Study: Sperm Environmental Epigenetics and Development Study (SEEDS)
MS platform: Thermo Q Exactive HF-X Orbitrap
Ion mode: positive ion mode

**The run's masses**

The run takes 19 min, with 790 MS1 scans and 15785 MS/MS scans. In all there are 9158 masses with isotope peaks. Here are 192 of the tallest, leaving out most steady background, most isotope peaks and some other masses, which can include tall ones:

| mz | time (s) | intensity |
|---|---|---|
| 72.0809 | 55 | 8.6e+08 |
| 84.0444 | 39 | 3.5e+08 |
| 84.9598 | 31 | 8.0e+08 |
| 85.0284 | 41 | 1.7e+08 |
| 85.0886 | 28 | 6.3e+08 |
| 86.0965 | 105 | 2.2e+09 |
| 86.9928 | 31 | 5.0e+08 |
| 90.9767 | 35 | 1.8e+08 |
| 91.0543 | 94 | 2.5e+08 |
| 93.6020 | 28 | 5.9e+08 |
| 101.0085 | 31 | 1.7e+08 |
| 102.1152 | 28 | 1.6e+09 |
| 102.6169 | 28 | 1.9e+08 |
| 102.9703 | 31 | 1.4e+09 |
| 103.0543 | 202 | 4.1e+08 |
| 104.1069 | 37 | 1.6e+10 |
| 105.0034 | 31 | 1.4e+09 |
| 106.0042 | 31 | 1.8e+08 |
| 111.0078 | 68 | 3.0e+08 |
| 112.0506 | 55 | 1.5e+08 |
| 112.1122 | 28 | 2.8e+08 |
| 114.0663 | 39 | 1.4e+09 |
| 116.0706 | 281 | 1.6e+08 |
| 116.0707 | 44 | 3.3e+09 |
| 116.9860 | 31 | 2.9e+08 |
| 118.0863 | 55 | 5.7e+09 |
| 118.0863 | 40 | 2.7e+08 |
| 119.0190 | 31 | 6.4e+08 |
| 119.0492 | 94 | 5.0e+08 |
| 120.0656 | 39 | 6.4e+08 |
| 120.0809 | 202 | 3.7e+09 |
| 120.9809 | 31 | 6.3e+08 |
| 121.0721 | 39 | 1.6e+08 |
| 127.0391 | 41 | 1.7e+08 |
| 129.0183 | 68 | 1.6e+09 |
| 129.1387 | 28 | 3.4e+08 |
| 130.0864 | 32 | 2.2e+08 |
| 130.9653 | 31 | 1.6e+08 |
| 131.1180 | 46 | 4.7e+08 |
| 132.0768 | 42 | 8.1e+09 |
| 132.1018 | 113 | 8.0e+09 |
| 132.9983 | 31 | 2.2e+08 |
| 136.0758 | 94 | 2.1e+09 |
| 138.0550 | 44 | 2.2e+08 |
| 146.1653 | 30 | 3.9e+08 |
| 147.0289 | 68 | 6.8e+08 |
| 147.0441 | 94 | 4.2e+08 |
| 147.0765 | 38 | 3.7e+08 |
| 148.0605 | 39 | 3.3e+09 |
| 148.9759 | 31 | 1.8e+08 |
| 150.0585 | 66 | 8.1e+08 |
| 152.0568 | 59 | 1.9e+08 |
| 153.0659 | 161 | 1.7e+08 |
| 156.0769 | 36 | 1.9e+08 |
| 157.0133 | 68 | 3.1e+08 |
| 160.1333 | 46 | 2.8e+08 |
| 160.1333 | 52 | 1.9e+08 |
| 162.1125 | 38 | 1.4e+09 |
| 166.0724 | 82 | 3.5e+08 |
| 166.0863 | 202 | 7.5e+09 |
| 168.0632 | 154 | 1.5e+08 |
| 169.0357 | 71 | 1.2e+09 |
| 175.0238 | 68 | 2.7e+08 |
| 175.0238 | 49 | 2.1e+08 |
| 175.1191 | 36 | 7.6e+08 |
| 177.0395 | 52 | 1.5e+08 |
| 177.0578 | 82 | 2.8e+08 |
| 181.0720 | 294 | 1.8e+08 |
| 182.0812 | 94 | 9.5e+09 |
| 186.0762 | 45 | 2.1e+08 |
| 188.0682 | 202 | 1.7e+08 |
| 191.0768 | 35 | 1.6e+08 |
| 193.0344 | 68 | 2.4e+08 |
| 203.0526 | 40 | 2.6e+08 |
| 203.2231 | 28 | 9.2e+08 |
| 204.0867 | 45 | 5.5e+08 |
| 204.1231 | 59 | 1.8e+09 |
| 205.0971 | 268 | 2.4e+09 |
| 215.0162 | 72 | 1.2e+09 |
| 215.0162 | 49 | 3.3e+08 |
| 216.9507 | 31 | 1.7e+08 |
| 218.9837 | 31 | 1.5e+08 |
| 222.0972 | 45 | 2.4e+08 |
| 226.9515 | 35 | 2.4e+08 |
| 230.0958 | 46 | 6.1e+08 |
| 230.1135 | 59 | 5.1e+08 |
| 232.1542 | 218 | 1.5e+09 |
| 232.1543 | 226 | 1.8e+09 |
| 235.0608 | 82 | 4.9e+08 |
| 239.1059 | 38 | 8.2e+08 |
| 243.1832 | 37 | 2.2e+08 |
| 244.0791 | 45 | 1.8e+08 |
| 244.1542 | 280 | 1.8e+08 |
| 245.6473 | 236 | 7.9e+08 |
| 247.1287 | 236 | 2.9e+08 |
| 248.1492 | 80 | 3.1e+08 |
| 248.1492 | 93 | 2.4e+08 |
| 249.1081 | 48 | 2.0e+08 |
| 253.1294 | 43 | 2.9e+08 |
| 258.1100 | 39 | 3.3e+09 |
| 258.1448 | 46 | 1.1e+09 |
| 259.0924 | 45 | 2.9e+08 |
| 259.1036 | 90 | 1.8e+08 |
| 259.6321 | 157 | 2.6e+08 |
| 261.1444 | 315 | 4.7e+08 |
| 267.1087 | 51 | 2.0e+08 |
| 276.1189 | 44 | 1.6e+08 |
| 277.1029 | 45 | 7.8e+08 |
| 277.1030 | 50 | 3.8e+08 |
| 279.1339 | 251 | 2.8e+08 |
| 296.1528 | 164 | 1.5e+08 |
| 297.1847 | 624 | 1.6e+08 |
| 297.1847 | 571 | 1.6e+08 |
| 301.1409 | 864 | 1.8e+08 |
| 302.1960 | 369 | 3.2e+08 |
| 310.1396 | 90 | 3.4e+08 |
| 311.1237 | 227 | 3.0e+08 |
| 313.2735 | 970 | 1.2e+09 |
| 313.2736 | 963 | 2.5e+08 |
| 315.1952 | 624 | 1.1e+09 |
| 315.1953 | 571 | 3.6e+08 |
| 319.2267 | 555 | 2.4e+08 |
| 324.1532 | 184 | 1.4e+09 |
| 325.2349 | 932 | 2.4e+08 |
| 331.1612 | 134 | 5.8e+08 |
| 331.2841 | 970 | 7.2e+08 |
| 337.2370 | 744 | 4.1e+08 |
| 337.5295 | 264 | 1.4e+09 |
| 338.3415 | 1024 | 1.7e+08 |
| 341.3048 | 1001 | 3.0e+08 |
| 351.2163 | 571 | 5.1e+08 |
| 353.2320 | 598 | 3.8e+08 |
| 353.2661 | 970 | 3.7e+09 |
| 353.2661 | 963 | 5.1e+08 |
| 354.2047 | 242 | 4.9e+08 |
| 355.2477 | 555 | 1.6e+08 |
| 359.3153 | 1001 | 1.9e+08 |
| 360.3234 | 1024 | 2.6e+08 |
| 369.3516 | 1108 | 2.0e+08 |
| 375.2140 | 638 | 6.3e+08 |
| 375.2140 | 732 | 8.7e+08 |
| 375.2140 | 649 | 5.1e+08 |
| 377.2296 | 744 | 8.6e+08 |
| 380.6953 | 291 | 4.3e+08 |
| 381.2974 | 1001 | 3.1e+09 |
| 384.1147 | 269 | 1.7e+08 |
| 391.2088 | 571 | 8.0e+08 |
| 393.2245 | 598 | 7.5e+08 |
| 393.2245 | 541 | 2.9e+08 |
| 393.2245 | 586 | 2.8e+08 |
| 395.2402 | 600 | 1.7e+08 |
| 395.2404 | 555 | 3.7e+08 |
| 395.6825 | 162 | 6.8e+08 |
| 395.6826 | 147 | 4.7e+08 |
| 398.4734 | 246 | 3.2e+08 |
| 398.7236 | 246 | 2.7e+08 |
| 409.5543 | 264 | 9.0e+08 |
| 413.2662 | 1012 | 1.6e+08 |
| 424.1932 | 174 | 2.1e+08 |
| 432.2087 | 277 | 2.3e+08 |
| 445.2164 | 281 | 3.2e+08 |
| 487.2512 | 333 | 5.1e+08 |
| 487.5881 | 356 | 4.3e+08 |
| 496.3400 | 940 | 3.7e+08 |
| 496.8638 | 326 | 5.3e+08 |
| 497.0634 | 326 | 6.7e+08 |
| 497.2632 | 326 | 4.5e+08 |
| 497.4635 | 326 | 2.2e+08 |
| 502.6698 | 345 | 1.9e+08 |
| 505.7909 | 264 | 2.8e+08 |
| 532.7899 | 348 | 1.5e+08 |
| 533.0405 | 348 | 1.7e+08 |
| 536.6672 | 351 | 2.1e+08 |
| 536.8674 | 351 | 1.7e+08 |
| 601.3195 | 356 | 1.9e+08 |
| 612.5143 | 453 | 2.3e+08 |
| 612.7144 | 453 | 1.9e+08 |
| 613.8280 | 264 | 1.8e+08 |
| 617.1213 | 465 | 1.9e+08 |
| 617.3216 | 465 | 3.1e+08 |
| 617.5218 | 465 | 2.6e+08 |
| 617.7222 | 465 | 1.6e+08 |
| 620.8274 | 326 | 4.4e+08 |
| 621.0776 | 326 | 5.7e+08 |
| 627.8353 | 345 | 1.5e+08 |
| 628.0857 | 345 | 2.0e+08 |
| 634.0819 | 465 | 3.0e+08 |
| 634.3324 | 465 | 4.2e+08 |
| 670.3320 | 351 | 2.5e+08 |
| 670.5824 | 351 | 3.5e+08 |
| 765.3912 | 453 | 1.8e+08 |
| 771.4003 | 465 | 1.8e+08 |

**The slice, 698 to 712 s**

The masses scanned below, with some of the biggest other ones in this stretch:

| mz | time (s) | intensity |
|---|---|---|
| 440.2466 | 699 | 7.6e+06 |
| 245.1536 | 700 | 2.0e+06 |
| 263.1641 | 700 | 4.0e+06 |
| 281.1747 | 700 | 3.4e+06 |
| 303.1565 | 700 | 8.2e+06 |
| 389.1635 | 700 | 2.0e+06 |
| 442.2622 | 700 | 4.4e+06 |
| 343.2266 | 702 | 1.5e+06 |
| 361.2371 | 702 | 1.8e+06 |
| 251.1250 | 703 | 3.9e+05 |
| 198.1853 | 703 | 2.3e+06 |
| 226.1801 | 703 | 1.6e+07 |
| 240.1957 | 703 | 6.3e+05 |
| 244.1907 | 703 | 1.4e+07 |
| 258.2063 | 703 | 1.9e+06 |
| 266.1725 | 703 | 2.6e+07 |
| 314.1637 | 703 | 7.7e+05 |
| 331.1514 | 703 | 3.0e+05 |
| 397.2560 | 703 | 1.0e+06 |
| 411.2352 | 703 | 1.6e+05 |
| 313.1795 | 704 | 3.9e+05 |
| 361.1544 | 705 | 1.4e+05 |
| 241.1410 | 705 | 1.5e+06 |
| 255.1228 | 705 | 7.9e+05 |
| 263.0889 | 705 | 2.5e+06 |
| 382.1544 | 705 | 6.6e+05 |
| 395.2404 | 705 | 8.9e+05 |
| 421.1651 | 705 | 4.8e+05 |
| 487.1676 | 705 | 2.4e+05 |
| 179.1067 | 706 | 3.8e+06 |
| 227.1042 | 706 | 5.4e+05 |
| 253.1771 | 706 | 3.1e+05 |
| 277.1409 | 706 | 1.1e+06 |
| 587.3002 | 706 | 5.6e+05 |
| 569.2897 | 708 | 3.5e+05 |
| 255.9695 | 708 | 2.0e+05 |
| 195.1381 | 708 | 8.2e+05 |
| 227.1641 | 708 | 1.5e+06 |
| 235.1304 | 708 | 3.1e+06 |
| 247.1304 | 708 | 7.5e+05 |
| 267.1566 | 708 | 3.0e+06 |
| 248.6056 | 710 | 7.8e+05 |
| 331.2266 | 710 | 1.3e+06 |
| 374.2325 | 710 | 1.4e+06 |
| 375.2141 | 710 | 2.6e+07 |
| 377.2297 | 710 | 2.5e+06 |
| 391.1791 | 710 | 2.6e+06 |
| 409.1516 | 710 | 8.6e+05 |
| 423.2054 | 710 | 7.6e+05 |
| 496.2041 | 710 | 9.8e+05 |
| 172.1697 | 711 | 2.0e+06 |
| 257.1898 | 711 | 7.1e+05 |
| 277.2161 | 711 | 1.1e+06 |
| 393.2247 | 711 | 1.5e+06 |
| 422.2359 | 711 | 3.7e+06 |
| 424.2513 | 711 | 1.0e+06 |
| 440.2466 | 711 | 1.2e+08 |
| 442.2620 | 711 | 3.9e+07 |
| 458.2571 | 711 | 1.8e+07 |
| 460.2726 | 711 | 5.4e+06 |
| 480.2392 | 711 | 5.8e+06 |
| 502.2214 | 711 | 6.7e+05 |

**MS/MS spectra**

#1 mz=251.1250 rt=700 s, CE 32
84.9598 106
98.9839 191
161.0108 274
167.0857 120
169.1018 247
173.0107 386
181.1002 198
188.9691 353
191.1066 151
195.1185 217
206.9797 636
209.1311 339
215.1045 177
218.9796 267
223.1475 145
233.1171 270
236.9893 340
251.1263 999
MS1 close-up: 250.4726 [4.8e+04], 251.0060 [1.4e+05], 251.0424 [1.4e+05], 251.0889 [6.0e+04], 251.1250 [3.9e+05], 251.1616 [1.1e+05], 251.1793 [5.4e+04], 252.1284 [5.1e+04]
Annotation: Unassigned. The spectrum may be mixed.

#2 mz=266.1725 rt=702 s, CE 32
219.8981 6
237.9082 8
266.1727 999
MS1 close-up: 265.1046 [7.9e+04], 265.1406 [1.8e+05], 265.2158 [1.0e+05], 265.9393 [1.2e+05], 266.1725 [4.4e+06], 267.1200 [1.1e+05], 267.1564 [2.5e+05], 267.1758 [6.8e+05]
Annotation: Reads as inorganic or metal-containing ion. This scan alone may not settle the call.

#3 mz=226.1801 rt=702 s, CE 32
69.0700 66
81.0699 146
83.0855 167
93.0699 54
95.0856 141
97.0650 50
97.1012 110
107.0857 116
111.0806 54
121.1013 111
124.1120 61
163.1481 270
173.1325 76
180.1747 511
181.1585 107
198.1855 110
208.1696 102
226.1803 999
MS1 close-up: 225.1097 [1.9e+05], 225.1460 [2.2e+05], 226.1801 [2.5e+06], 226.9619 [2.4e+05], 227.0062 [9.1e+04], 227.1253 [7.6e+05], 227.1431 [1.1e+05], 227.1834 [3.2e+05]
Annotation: Fragment formulas: 180.1747 C12H22N+, 163.1481 C12H19+, 83.0855 C6H11+, 81.0699 C6H9+. Ion formula C13H24NO2+; adduct and structure open. Possibly formed in the source.

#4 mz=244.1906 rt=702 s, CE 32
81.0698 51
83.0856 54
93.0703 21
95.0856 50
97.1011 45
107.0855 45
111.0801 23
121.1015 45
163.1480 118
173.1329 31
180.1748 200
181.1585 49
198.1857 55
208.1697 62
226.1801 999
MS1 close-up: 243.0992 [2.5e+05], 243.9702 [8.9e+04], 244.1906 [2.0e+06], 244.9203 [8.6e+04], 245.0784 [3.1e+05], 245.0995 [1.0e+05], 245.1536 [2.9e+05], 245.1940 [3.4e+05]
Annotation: Fragment formulas: 226.1801 C13H24NO2+, 208.1697 C13H22NO+, 198.1857 C12H24NO+, 180.1748 C12H22N+, 163.1480 C12H19+, 83.0856 C6H11+. C13H26NO3+; most likely C13H25NO3 as [M+H]+. No structure assigned. Class: Fatty Acyls.
Possible structures for C13H25NO3 [M+H]+ (probability):
- 21% 13-amino-13-oxotridecanoic acid, NC(=O)CCCCCCCCCCCC(=O)O (in silico)
- 79% none of these

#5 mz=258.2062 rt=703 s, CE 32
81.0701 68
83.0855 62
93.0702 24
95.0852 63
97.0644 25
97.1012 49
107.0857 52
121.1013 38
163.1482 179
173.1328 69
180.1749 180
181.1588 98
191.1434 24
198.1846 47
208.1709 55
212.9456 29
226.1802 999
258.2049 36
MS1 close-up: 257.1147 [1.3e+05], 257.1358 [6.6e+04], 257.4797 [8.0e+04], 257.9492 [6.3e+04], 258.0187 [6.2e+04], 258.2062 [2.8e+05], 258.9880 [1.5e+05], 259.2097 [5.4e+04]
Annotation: Assigned ions: 226.1802 C13H24NO2+, 181.1588 C12H21O+, 180.1749 C12H22N+, 173.1328 C13H17+, 163.1482 C12H19+, 81.0701 C6H9+. C14H28NO3+; most likely C14H27NO3 as [M+H]+. No structure assigned. Class: Fatty Acyls.
Possible structures for C14H27NO3 [M+H]+ (probability):
- 9% COC(=O)CCCCCCCCCCCC(N)=O (in silico)
- 3% 14-amino-14-oxotetradecanoic acid, NC(=O)CCCCCCCCCCCCC(=O)O (in silico)
- 88% none of these

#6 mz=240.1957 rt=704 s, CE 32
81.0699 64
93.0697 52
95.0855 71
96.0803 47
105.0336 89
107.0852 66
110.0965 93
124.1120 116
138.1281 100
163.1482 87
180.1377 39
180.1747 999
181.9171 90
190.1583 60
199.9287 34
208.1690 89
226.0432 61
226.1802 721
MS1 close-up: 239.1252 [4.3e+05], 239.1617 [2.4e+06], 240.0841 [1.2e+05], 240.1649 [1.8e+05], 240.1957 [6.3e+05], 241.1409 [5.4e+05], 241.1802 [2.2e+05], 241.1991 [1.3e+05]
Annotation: Ion formula C14H26NO2+; adduct and structure open.

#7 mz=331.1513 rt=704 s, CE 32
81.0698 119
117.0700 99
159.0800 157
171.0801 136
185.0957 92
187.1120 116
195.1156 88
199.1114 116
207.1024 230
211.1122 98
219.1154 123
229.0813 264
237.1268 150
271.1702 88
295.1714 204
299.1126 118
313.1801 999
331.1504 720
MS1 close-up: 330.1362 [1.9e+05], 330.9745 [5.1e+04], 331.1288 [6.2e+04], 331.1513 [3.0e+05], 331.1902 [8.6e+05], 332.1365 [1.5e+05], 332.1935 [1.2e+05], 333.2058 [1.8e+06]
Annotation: Ion formula C17H24NaO5+; adduct and structure open. Another ion of the same compound would help confirm this. The spectrum may be mixed.

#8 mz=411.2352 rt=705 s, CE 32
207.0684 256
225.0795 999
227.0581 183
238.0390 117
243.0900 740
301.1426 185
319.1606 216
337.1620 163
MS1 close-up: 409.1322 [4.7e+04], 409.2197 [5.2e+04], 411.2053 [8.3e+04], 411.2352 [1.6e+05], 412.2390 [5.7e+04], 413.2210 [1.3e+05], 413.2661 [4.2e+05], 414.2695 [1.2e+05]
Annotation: Tentative composition C20H36NaO7+. Another ion of the same compound would help confirm this.

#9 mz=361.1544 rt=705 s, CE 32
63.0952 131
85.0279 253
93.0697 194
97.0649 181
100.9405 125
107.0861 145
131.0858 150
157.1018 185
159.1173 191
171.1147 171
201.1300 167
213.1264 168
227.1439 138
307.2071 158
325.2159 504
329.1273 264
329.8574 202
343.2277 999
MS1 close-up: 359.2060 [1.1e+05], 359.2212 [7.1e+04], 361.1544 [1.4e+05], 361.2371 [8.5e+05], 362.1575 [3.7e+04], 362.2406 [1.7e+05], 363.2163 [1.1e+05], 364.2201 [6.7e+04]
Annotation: By mass alone: 159.1173 C12H15+, 157.1018 C12H13+, 97.0649 C6H9O+, 93.0697 C7H9+, 85.0279 C4H5O2+. The spectrum may be mixed.

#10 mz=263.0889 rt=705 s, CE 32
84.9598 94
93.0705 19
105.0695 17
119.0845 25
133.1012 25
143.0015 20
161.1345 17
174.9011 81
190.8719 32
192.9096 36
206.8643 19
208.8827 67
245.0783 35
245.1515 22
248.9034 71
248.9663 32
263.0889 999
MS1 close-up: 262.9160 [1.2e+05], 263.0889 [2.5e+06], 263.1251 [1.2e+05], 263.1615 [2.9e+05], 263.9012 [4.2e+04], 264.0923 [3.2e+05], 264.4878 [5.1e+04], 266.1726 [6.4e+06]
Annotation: Losses from the precursor: H2O to 245.0783. Ion formula C12H16NaO5+; adduct and structure open. This scan alone may not settle the call.

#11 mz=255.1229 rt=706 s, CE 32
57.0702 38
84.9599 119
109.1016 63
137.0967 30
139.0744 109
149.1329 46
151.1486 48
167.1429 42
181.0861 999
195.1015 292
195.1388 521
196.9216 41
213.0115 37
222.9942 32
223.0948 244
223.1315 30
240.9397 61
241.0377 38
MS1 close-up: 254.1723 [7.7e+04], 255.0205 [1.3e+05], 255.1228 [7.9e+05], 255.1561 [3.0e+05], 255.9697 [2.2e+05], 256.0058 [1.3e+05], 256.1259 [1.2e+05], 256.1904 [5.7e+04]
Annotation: Losses from the precursor: C2H4O2 to 195.1015. Tentative composition C13H19O5+. The call may need more than this one scan.

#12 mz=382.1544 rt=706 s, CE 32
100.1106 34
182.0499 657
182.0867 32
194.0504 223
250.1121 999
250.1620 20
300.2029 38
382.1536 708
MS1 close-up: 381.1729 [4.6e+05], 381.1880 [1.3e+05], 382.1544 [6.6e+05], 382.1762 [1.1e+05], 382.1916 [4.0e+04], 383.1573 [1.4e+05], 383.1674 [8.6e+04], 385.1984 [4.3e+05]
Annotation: Losses from the precursor: C5H8O4 to 250.1121. Peaks explained: 250.1121 C11H16N5S+, 194.0504 C7H8N5S+, 182.0499 C6H8N5S+. [M+H]+ of C16H23N5O4S, probably CSc1nc(NCC=C(C)C)c2ncn(C3OC(CO)C(O)C3O)c2n1. Class: Purine nucleosides.
Possible structures for C16H23N5O4S [M+H]+ (probability):
- 77% CSc1nc(NCC=C(C)C)c2ncn(C3OC(CO)C(O)C3O)c2n1
- 23% none of these

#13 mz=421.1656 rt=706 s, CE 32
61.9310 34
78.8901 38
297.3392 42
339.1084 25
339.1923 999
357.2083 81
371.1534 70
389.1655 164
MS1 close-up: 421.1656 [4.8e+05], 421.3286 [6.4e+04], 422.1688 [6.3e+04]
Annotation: Ranked ion formulas (unconfirmed): C20H30NaO6S+ 0.22.

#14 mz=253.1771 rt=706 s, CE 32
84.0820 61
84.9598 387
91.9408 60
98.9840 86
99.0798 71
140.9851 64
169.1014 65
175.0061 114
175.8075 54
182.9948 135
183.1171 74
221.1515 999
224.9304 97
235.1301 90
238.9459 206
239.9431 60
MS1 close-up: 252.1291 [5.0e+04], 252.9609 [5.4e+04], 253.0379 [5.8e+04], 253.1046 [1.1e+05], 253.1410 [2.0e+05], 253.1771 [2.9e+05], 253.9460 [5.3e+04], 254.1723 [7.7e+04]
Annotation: Losses from the precursor: CH4O to 221.1515. The spectrum may be mixed.

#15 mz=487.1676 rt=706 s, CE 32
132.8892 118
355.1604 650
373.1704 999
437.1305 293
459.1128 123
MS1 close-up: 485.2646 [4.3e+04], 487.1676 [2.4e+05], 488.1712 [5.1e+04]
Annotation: Ranked ion formulas (unconfirmed): C18H31O15+ 0.17.

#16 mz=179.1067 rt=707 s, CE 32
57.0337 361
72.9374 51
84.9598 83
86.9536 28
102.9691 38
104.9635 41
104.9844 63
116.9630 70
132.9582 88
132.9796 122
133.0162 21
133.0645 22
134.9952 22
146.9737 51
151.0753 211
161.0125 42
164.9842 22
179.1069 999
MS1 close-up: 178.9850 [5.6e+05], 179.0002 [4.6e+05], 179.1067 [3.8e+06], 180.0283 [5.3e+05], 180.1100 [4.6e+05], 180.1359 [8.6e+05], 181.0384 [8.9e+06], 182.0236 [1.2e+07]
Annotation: Losses from the precursor: C2H4 to 151.0753. Fragments: 151.0753 C9H11O2+, 57.0337 C3H5O+. C11H15O2+; most likely C11H14O2 as [M+H]+. No structure assigned.

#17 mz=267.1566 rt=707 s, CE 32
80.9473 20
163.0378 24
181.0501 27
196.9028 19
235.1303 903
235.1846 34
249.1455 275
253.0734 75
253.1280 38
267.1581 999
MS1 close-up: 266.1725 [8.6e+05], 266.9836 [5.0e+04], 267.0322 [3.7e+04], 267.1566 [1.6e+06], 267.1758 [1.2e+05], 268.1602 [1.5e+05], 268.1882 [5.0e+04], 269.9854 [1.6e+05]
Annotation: Losses from the precursor: H2O to 249.1455, CH4O to 235.1303. C13H24NaO4+; most likely C13H24O4 as [M+Na]+. No structure assigned. This scan alone may not settle the call.
Possible structures for C13H24O4 [M+Na]+ (probability):
- 12% Brassylic acid, O=C(O)CCCCCCCCCCCC(=O)O
- 88% none of these

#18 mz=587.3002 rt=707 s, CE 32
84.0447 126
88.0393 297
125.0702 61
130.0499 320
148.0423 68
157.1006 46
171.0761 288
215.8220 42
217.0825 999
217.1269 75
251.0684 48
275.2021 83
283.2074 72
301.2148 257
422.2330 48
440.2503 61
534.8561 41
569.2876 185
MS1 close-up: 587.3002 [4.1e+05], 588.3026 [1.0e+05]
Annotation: By mass alone: 171.0761 C7H11N2O3+, 130.0499 C5H8NO3+, 88.0393 C3H6NO2+, 84.0447 C4H6NO+.

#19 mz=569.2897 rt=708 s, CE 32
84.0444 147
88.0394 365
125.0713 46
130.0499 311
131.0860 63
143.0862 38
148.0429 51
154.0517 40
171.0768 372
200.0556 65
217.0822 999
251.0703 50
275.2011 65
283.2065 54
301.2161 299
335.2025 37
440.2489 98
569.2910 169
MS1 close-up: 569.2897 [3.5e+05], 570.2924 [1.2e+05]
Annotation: By mass alone: 171.0768 C7H11N2O3+, 131.0860 C10H11+, 130.0499 C5H8NO3+, 88.0394 C3H6NO2+, 84.0444 C4H6NO+.

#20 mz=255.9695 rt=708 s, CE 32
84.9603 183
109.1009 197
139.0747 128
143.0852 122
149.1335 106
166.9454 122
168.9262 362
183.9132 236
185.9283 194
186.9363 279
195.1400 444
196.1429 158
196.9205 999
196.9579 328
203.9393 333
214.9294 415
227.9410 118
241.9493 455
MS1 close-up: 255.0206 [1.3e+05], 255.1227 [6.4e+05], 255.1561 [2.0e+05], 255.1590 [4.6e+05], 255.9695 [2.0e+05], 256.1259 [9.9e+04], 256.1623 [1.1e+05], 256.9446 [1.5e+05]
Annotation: Reads as inorganic or metal-containing ion. The spectrum may be mixed.

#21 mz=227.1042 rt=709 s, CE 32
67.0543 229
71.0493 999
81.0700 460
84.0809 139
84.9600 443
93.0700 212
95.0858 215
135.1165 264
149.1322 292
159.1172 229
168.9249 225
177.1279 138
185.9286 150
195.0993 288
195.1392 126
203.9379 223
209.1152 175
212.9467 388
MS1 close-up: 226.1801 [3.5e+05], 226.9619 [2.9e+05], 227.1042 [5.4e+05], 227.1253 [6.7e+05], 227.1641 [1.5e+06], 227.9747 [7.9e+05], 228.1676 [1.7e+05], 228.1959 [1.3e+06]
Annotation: By mass alone: 159.1172 C12H15+, 135.1165 C10H15+, 81.0700 C6H9+, 71.0493 C4H7O+, 67.0543 C5H7+. The spectrum may be mixed.

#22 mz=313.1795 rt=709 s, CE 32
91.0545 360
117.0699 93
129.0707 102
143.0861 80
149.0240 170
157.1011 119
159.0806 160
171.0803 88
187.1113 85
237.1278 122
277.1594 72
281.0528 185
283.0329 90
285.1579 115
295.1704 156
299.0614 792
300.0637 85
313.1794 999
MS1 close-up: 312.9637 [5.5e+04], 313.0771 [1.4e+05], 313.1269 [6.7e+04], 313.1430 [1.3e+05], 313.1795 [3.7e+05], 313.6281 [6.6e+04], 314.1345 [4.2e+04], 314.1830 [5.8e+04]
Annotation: By mass alone: 157.1011 C12H13+, 143.0861 C11H11+, 117.0699 C9H9+, 91.0545 C7H7+. The spectrum may be mixed.

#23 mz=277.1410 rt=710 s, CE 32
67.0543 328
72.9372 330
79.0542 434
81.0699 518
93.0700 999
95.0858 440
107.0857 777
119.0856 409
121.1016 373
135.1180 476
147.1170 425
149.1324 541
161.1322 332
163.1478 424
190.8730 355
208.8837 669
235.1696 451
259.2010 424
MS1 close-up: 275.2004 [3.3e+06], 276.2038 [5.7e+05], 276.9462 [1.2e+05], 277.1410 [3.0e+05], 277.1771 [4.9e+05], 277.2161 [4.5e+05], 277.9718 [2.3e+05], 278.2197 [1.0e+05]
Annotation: C14H22NaO4+; most likely C14H22O4 as [M+Na]+. No structure assigned. Another ion of the same compound would help confirm this. The spectrum may be mixed.

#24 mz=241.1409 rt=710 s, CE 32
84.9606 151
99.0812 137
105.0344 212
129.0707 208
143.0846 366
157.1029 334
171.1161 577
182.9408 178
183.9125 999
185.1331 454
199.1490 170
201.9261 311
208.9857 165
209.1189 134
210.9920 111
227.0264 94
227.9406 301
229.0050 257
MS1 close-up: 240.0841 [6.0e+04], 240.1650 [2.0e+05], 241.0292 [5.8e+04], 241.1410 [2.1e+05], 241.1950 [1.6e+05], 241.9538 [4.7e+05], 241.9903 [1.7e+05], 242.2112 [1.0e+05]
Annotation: Unknown. The spectrum may be mixed.

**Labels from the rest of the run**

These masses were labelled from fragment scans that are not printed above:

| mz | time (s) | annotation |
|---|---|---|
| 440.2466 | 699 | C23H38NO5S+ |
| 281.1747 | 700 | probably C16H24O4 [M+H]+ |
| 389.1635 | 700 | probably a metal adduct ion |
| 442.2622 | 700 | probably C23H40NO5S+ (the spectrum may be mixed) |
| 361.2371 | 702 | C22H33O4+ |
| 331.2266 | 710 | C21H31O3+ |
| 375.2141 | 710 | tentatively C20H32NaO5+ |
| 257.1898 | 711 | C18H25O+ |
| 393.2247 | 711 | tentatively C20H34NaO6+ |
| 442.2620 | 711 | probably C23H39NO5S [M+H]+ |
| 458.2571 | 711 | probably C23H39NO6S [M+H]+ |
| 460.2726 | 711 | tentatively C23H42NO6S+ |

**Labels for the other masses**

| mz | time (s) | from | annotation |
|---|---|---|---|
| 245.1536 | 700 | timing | probably [M+H-2H2O]+ of the molecule that gives 281.1747 (C16H24O4) |
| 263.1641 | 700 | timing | probably [M+H-H2O]+ of the molecule that gives 281.1747 (C16H24O4) |
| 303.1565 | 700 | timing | probably [M+Na]+ of the molecule that gives 281.1747 (C16H24O4) |
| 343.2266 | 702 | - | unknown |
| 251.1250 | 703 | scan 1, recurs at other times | unknown (perhaps background, or a peak's tail) |
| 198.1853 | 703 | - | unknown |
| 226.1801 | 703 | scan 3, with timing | probably [M+H-H2O]+ of the molecule that gives 244.1907 (C13H25NO3) |
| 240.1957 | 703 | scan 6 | C14H26NO2+ |
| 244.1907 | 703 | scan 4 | probably C13H25NO3 [M+H]+ |
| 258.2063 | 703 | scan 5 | probably C14H27NO3 [M+H]+ |
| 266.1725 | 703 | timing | probably [M+Na]+ of the molecule that gives 244.1907 (C13H25NO3) |
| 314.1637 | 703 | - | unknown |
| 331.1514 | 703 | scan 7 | probably C17H24NaO5+ (the spectrum may be mixed) |
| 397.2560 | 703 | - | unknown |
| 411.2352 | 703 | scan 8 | tentatively C20H36NaO7+ |
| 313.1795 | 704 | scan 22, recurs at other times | unknown (perhaps background, or a peak's tail) |
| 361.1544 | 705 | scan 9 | unknown |
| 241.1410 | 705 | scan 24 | unknown |
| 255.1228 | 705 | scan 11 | tentatively C13H19O5+ |
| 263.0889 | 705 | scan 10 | probably C12H16NaO5+ |
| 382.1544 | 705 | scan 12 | likely CSc1nc(NCC=C(C)C)c2ncn(C3OC(CO)C(O)C3O)c2n1, C16H23N5O4S [M+H]+ |
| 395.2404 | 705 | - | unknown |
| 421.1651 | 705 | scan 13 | unknown |
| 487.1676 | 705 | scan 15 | unknown |
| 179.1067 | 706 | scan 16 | probably C11H14O2 [M+H]+ |
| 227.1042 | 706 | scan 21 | unknown |
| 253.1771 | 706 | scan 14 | unknown |
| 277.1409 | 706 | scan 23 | probably C14H22O4 [M+Na]+ (the spectrum may be mixed) |
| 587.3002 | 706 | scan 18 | unknown |
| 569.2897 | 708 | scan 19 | unknown |
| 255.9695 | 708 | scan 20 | probably an inorganic or metal-containing ion |
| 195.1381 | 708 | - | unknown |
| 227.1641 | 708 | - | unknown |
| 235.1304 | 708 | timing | probably an in-source fragment of the molecule that gives 267.1566 (C13H24O4) |
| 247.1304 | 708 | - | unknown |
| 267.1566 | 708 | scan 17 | probably C13H24O4 [M+Na]+ |
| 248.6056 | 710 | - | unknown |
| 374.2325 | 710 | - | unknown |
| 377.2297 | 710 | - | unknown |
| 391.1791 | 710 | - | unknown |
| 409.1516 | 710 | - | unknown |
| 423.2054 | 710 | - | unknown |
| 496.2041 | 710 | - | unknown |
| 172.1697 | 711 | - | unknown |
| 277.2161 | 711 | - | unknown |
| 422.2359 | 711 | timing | probably [M+H-2H2O]+ of the molecule that gives 458.2571 (C23H39NO6S) |
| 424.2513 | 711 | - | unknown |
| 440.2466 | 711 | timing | probably [M+H-H2O]+ of the molecule that gives 458.2571 (C23H39NO6S) |
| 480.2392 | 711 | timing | probably [M+Na]+ of the molecule that gives 458.2571 (C23H39NO6S) |
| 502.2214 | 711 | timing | probably [M+2Na-H]+ of the molecule that gives 458.2571 (C23H39NO6S) |

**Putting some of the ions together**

- At 700 s, 4 masses probably come from one molecule, C16H24O4: 281.1747 [M+H]+, 303.1565 [M+Na]+, 263.1641 [M+H-H2O]+ and 245.1536 [M+H-2H2O]+.
- At 703 s, 3 masses probably come from one molecule, C13H25NO3: 244.1907 [M+H]+, 266.1725 [M+Na]+ and 226.1801 [M+H-H2O]+.
- At 708 s, 2 masses probably come from one molecule, C13H24O4: 267.1566 [M+Na]+ and 235.1304 fragment.
- At 711 s, 5 masses probably come from one molecule, C23H39NO6S: 458.2571 [M+H]+, 480.2392 [M+Na]+, 440.2466 [M+H-H2O]+, 422.2359 [M+H-2H2O]+ and 502.2214 [M+2Na-H]+.